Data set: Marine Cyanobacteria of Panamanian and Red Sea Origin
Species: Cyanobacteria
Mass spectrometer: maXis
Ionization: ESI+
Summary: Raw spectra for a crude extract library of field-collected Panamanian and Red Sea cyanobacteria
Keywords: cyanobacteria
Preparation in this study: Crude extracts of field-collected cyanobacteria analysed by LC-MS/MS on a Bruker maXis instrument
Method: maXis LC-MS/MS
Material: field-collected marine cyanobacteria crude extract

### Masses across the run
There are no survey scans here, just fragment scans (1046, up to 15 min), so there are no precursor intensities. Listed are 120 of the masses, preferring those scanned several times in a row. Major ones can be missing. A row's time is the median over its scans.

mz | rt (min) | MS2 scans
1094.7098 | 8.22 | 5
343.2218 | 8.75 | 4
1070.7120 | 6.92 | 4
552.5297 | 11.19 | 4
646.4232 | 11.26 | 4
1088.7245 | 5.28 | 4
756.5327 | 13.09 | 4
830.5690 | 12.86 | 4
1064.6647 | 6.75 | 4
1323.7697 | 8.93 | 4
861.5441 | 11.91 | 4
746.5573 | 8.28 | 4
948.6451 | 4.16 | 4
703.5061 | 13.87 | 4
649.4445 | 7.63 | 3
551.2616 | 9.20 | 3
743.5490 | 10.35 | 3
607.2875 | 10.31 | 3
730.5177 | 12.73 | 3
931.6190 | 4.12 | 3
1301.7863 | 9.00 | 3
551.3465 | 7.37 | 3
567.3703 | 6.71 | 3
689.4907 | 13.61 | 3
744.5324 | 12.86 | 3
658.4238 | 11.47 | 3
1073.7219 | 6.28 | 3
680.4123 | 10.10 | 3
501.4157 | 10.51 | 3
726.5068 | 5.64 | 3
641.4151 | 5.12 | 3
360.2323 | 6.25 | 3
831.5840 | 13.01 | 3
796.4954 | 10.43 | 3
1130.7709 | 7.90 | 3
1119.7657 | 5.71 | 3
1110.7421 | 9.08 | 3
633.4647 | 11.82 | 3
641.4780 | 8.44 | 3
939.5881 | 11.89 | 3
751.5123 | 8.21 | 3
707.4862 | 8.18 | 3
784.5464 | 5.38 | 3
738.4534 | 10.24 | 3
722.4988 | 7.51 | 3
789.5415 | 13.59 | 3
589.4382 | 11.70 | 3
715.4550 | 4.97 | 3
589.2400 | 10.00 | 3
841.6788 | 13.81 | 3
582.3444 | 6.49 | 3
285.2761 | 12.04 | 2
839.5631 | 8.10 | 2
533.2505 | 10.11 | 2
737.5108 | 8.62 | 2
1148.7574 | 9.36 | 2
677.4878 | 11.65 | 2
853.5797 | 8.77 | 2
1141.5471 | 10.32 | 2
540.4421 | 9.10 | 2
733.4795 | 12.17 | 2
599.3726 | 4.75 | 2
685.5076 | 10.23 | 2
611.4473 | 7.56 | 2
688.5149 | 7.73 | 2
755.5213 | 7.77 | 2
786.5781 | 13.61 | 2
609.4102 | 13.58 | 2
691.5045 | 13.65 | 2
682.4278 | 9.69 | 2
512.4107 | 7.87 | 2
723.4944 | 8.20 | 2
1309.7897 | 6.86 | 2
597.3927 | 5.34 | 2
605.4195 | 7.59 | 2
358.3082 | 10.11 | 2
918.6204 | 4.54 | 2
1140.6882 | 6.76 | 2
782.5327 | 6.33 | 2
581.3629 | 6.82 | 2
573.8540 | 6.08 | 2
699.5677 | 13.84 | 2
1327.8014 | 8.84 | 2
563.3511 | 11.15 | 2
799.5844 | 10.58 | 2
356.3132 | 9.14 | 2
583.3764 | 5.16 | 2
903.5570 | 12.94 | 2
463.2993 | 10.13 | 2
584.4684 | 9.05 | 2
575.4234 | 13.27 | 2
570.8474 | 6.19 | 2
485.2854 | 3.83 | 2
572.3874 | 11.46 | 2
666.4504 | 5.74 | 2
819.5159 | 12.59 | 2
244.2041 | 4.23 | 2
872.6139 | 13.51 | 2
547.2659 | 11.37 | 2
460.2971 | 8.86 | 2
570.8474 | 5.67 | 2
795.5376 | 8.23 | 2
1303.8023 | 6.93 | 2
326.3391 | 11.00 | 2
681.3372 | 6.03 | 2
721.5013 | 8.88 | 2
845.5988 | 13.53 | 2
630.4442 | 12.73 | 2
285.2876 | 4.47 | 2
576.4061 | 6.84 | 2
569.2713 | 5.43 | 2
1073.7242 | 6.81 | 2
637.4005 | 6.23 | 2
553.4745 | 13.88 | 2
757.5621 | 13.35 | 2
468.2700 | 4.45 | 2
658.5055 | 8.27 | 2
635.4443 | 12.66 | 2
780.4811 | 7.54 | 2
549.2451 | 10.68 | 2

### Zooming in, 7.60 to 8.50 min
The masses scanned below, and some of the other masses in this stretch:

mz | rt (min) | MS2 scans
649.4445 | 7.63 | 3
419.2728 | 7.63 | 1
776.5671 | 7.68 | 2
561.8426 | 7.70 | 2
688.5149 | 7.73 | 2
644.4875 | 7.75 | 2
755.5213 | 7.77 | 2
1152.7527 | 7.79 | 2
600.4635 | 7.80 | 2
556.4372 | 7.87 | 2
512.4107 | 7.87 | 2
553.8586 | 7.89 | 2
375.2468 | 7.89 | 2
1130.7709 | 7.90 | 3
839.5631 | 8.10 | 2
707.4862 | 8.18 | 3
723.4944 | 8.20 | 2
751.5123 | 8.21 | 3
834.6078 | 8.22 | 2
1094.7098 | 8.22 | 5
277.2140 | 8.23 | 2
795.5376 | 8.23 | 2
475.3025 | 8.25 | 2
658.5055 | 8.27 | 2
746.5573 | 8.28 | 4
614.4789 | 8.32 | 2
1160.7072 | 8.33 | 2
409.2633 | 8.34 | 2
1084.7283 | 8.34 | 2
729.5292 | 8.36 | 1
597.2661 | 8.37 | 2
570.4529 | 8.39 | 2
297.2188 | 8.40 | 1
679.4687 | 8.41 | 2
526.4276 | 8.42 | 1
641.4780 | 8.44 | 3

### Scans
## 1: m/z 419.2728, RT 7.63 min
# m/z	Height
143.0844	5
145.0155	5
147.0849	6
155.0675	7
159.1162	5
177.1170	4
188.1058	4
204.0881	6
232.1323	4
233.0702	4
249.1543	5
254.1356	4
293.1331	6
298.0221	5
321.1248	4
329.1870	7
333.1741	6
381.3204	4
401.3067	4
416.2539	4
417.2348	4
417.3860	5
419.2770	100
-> Ion formula probably C23H40NaO5+. This ion alone may not settle the call.

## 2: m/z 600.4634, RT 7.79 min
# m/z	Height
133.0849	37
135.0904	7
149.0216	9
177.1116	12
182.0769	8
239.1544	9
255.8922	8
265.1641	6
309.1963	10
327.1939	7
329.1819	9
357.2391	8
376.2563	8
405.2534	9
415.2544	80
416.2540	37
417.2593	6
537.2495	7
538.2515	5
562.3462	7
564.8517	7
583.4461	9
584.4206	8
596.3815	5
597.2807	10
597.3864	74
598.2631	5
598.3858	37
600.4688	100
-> Ion formula probably C30H66NO10+.
Peaks:
133.0849 C6H13O3+
149.0216 C8H5O3+
177.1116 C8H17O4+
265.1641 C12H25O6+
329.1819 C13H29O9+
415.2544 C18H39O10+
416.2540 C17H38NO10+
583.4461 C30H63O10+ loss of NH3
600.4688 C30H66NO10+ precursor

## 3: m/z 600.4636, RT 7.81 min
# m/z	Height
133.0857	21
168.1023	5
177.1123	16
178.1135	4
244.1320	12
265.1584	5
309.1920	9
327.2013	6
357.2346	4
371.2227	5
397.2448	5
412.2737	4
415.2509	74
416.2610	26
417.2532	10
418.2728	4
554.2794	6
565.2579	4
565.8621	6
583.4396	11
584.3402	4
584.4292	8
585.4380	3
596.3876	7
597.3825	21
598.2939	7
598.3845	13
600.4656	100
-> [M+NH4]+ of C30H62O10; a weak lead is Polidocanol, CCCCCCCCCCCCOCCOCCOCCOCCOCCOCCOCCOCCOCCO or something close to it.
Peaks:
133.0857 C6H13O3+
168.1023 C9H14NO2+
177.1123 C8H17O4+
244.1320 C15H18NO2+
265.1584 C19H21O+
309.1920 C14H29O7+
327.2013 C14H31O8+
415.2509 C18H39O10+
583.4396 C30H63O10+ loss of NH3
600.4656 C30H66NO10+ precursor

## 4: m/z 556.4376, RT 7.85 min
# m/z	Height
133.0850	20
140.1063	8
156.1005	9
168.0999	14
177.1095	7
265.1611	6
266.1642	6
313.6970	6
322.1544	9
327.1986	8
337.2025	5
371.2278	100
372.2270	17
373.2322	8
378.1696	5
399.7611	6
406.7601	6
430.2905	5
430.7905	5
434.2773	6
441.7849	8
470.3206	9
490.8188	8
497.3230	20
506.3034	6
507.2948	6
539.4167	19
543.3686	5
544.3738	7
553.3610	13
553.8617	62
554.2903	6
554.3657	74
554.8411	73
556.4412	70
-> Ion formula probably C28H62NO9+.

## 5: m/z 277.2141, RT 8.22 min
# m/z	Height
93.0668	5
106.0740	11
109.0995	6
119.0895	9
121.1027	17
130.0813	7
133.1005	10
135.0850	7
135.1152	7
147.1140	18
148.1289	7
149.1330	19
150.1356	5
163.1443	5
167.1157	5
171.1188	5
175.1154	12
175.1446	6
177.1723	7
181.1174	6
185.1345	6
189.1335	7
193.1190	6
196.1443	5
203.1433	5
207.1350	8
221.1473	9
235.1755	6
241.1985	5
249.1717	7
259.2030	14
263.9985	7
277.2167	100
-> Ion formula probably C18H29O2+.

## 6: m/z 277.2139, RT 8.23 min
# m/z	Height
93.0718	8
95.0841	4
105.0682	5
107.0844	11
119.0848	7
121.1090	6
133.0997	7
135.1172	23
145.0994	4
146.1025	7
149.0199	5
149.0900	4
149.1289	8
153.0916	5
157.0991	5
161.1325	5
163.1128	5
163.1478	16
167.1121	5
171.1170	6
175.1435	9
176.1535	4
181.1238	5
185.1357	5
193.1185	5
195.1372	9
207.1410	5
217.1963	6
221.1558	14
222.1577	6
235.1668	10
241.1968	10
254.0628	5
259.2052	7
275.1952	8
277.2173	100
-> Likely formula C18H28O2 ([M+H]+, ion C18H29O2+). Likely class: Fatty Acyls.
Peaks:
93.0718 C7H9+
95.0841 C7H11+
105.0682 C8H9+
107.0844 C8H11+
119.0848 C9H11+
133.0997 C10H13+
135.1172 C10H15+
145.0994 C11H13+
153.0916 C9H13O2+
161.1325 C12H17+
163.1128 C11H15O+
163.1478 C12H19+
181.1238 C11H17O2+ loss of C7H12
195.1372 C12H19O2+ loss of C6H10
217.1963 C16H25+ loss of C2H4O2
221.1558 C14H21O2+ loss of C4H8
235.1668 C15H23O2+ loss of C3H6
241.1968 C18H25+ loss of 2 H2O
259.2052 C18H27O+ loss of H2O
277.2173 C18H29O2+ precursor

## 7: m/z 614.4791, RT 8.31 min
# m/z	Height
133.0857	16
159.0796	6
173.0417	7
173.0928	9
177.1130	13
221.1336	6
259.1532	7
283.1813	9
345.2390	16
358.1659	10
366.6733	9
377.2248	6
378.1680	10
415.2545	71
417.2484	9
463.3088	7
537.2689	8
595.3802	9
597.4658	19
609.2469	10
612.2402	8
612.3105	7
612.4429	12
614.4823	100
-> Ion formula probably C38H64NO5+.

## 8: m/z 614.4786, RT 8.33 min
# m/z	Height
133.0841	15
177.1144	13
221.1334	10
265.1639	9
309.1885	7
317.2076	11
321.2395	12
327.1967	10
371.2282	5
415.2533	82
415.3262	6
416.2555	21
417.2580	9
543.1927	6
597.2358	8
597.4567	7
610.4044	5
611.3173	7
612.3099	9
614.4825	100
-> Likely formula C31H64O10 ([M+NH4]+, ion C31H68NO10+).
Possible structures for C31H64O10 [M+NH4]+ (probability):
0.05 CCCCCCCCCCCCCOCCOCCOCCOCCOCCOCCOCCOCCOCCO
0.05 CCCCCCCC(CCCCC)OCCOCCOCCOCCOCCOCCOCCOCCOCCO
0.03 CCCCCCCCCCCC(C)OCCOCCOCCOCCOCCOCCOCCOCCOCCO (in silico)
0.87 none of these
Peaks:
133.0841 C6H13O3+
221.1334 C17H17+
265.1639 C12H25O6+
317.2076 C20H29O3+
321.2395 C20H33O3+
371.2282 C16H35O9+
415.2533 C18H39O10+
597.4567 C31H65O10+ loss of NH3
614.4825 C31H68NO10+ precursor

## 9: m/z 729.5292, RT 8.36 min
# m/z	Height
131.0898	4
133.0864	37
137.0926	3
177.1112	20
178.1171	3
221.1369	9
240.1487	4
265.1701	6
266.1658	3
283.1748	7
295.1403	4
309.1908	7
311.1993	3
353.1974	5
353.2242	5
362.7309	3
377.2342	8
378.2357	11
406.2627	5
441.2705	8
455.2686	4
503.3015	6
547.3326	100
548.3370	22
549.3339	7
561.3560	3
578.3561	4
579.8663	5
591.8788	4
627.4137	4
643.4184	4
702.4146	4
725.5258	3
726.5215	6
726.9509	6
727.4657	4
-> Likely formula C37H76O13 ([M+H]+, ion C37H77O13+). Likely class: Organooxygen compounds.
Possible structures for C37H76O13 [M+H]+ (probability):
0.12 CCCCCCCCCCCC(C)OCCOCCOCCOCCOCCOCCOCCOCCOCCOCCOCCOCCO (in silico)
0.08 CCCCCCCCCCCCCOCCOCCOCCOCCOCCOCCOCCOCCOCCOCCOCCOCCO
0.04 CCCCCCCC(CCCCC)OCCOCCOCCOCCOCCOCCOCCOCCOCCOCCOCCOCCO
0.03 CCCCCCC(CCCCC)COCCOCCOCCOCCOCCOCCOCCOCCOCCOCCOCCOCCO
0.73 none of these
Peaks:
133.0864 C6H13O3+
177.1112 C8H17O4+
221.1369 C10H21O5+
283.1748 C12H27O7+
309.1908 C14H29O7+
353.1974 C19H29O6+
353.2242 C27H29+
377.2342 C22H33O5+
441.2705 C20H41O10+
503.3015 C22H47O12+
547.3326 C24H51O13+

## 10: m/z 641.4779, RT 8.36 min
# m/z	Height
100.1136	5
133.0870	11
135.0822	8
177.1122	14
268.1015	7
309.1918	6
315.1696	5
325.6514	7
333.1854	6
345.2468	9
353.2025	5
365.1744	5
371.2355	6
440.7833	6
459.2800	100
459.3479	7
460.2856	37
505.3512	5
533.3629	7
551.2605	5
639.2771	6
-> Likely formula C33H68O11 ([M+H]+, ion C33H69O11+). A better scan would help confirm this.
Possible structures for C33H68O11 [M+H]+ (probability):
0.17 CCCCCCCCCCCC(C)OCCOCCOCCOCCOCCOCCOCCOCCOCCOCCO
0.03 C13-Alcohol-10-ethoxylate, CCCCCCCCCCCCCOCCOCCOCCOCCOCCOCCOCCOCCOCCOCCO
0.80 none of these
Peaks:
133.0870 C6H13O3+
135.0822 C9H11O+
177.1122 C8H17O4+
309.1918 C14H29O7+
459.2800 C20H43O11+

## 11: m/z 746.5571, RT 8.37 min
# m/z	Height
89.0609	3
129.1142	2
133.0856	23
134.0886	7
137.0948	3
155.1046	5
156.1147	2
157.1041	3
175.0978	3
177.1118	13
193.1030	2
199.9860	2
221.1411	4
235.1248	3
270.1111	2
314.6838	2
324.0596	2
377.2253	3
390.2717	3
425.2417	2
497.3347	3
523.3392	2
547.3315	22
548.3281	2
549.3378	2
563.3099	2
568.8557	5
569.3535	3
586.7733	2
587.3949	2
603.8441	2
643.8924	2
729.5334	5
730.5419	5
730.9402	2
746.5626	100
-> Appears at about the same time as scan 9, and the two masses fit one molecule, C37H76O13, as [M+H]+ there and [M+NH4]+ here. So this ion is probably C37H80NO13+.
Peaks:
89.0609 C4H9O2+
133.0856 C6H13O3+
137.0948 C9H13O+
175.0978 C8H15O4+
177.1118 C8H17O4+
193.1030 C15H13+
270.1111 C16H16NO3+
547.3315 C24H51O13+
548.3281 C23H50NO13+
587.3949 C28H59O12+
729.5334 C37H77O13+ loss of NH3
746.5626 C37H80NO13+ precursor

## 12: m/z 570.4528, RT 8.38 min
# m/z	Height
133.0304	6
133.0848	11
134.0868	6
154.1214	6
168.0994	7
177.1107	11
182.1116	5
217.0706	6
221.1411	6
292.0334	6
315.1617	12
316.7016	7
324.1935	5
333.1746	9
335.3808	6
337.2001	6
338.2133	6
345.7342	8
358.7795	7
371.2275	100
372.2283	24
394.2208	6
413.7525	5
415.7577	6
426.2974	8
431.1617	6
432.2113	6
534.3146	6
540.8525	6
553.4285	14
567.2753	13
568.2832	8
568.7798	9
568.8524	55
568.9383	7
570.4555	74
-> Ion formula probably C36H60NO4+.

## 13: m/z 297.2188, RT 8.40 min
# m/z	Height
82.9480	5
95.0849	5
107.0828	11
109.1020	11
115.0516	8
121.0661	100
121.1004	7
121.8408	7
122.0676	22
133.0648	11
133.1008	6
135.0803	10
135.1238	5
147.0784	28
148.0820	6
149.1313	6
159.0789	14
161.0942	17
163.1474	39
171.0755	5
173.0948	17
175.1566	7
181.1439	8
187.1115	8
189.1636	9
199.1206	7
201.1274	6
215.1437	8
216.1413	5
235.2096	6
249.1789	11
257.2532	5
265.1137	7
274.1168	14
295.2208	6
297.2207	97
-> Composition C21H29O+; not identified further. Likely class: Steroids and steroid derivatives.
Possible structures (probability):
0.11 CCC1(O)CCC2C3CCC4=CC(=O)C=CC4(C)C3CCC21C as [M+H-H2O]+
0.07 CC=C1CCC2C3CCC4=CC(=O)C=CC4(C)C3CCC12C as [M+H]+
0.05 17beta-Hydroxy-7alpha,17-dimethylandrosta-1,4-dien-3-one, CC1CC2=CC(=O)C=CC2(C)C2CCC3(C)C(CCC3(C)O)C12 as [M+H-H2O]+
0.77 none of these
Peaks:
95.0849 C7H11+
109.1020 C8H13+
121.0661 C8H9O+
121.1004 C9H13+
133.0648 C9H9O+
133.1008 C10H13+
135.0803 C9H11O+
149.1313 C11H17+
159.0789 C11H11O+
163.1474 C12H19+
173.0948 C12H13O+
187.1115 C13H15O+
189.1636 C14H21+
201.1274 C14H17O+ loss of C7H12
215.1437 C15H19O+ loss of C6H10
297.2207 C21H29O+ precursor

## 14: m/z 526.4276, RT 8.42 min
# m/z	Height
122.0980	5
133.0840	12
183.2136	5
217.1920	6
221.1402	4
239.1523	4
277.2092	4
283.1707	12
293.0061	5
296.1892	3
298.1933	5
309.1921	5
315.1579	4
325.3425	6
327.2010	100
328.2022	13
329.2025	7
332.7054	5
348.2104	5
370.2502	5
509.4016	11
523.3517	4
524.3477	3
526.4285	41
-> Ion formula probably C34H56NO3+. Much of the strong signal is not assigned to this ion.

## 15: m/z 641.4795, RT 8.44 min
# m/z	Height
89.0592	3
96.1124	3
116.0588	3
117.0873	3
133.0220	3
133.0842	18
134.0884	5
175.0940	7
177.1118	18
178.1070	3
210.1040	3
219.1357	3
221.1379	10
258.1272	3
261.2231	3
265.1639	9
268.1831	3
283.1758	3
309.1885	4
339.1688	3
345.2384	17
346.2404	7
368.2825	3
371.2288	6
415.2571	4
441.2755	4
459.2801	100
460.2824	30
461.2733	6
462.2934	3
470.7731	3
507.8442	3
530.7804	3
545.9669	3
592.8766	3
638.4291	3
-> Likely formula C33H68O11 ([M+H]+, ion C33H69O11+). Likely class: Organooxygen compounds.
Possible structures for C33H68O11 [M+H]+ (probability):
0.23 CCCCCCCCCCCC(C)OCCOCCOCCOCCOCCOCCOCCOCCOCCOCCO
0.04 C13-Alcohol-10-ethoxylate, CCCCCCCCCCCCCOCCOCCOCCOCCOCCOCCOCCOCCOCCOCCO
0.73 none of these
Peaks:
133.0842 C6H13O3+
177.1118 C8H17O4+
221.1379 C10H21O5+
265.1639 C12H25O6+
371.2288 C16H35O9+
415.2571 C18H39O10+
459.2801 C20H43O11+

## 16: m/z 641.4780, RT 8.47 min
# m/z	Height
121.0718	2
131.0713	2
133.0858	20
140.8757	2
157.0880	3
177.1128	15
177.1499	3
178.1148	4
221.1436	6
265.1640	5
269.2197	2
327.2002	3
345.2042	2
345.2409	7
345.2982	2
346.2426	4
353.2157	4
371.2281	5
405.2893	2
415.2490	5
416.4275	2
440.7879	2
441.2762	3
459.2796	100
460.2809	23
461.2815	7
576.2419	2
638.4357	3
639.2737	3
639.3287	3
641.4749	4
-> Likely formula C33H68O11 ([M+H]+, ion C33H69O11+). Likely class: Organooxygen compounds. A better scan would help confirm this.
Possible structures for C33H68O11 [M+H]+ (probability):
0.19 CCCCCCCCCCCC(C)OCCOCCOCCOCCOCCOCCOCCOCCOCCOCCO
0.04 C13-Alcohol-10-ethoxylate, CCCCCCCCCCCCCOCCOCCOCCOCCOCCOCCOCCOCCOCCOCCO
0.77 none of these
Peaks:
133.0858 C6H13O3+
177.1128 C8H17O4+
265.1640 C12H25O6+
345.2409 C22H33O3+
371.2281 C16H35O9+
459.2796 C20H43O11+

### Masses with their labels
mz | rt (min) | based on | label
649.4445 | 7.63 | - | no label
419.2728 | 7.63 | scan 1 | tentatively C23H40NaO5+
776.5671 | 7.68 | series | probably a PEG-type polymer or detergent, in a series with steps of C2H4O
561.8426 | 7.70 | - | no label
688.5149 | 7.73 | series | probably a PEG-type polymer or detergent, in a series with steps of C2H4O
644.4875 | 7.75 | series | probably a PEG-type polymer or detergent, in a series with steps of C2H4O
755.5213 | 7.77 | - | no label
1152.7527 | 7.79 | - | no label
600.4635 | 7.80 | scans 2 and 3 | tentatively Polidocanol or an isomer, C30H62O10 [M+NH4]+, usually a lab contaminant
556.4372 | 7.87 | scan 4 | tentatively C28H62NO9+, in a PEG-type series, so probably a contaminant
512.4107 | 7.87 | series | probably a PEG-type polymer or detergent, in a series with steps of C2H4O
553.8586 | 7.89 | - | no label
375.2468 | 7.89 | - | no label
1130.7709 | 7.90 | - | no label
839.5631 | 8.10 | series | probably a PEG-type polymer or detergent, in a series with steps of C2H4O
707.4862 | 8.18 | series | probably a PEG-type polymer or detergent, in a series with steps of C2H4O
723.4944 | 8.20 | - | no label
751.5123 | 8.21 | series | probably a PEG-type polymer or detergent, in a series with steps of C2H4O
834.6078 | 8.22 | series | probably a PEG-type polymer or detergent, in a series with steps of C2H4O
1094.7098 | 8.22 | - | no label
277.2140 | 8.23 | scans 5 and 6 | probably C18H28O2 [M+H]+
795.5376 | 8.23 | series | probably a PEG-type polymer or detergent, in a series with steps of C2H4O
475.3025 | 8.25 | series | probably a PEG-type polymer or detergent, in a series with steps of C2H4O
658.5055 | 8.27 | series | probably a PEG-type polymer or detergent, in a series with steps of C2H4O
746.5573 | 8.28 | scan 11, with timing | probably [M+NH4]+ of the molecule that gives 729.5292 (C37H76O13)
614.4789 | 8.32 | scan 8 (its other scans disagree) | probably C31H64O10 [M+NH4]+, in a PEG-type series, so probably a contaminant
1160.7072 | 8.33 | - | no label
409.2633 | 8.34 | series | probably a PEG-type polymer or detergent, in a series with steps of C2H4O
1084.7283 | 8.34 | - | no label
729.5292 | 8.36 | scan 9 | probably C37H76O13 [M+H]+
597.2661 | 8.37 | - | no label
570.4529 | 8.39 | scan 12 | tentatively C36H60NO4+, in a PEG-type series, so probably a contaminant
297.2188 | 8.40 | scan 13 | C21H29O+
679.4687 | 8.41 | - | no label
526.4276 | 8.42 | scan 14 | tentatively C34H56NO3+ (the spectrum may be mixed), in a PEG-type series, so probably a contaminant
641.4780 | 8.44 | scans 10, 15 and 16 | probably C33H68O11 [M+H]+

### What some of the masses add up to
- At 8.36 min, 2 masses probably come from one molecule, C37H76O13: 729.5292 [M+H]+ and 746.5573 [M+NH4]+.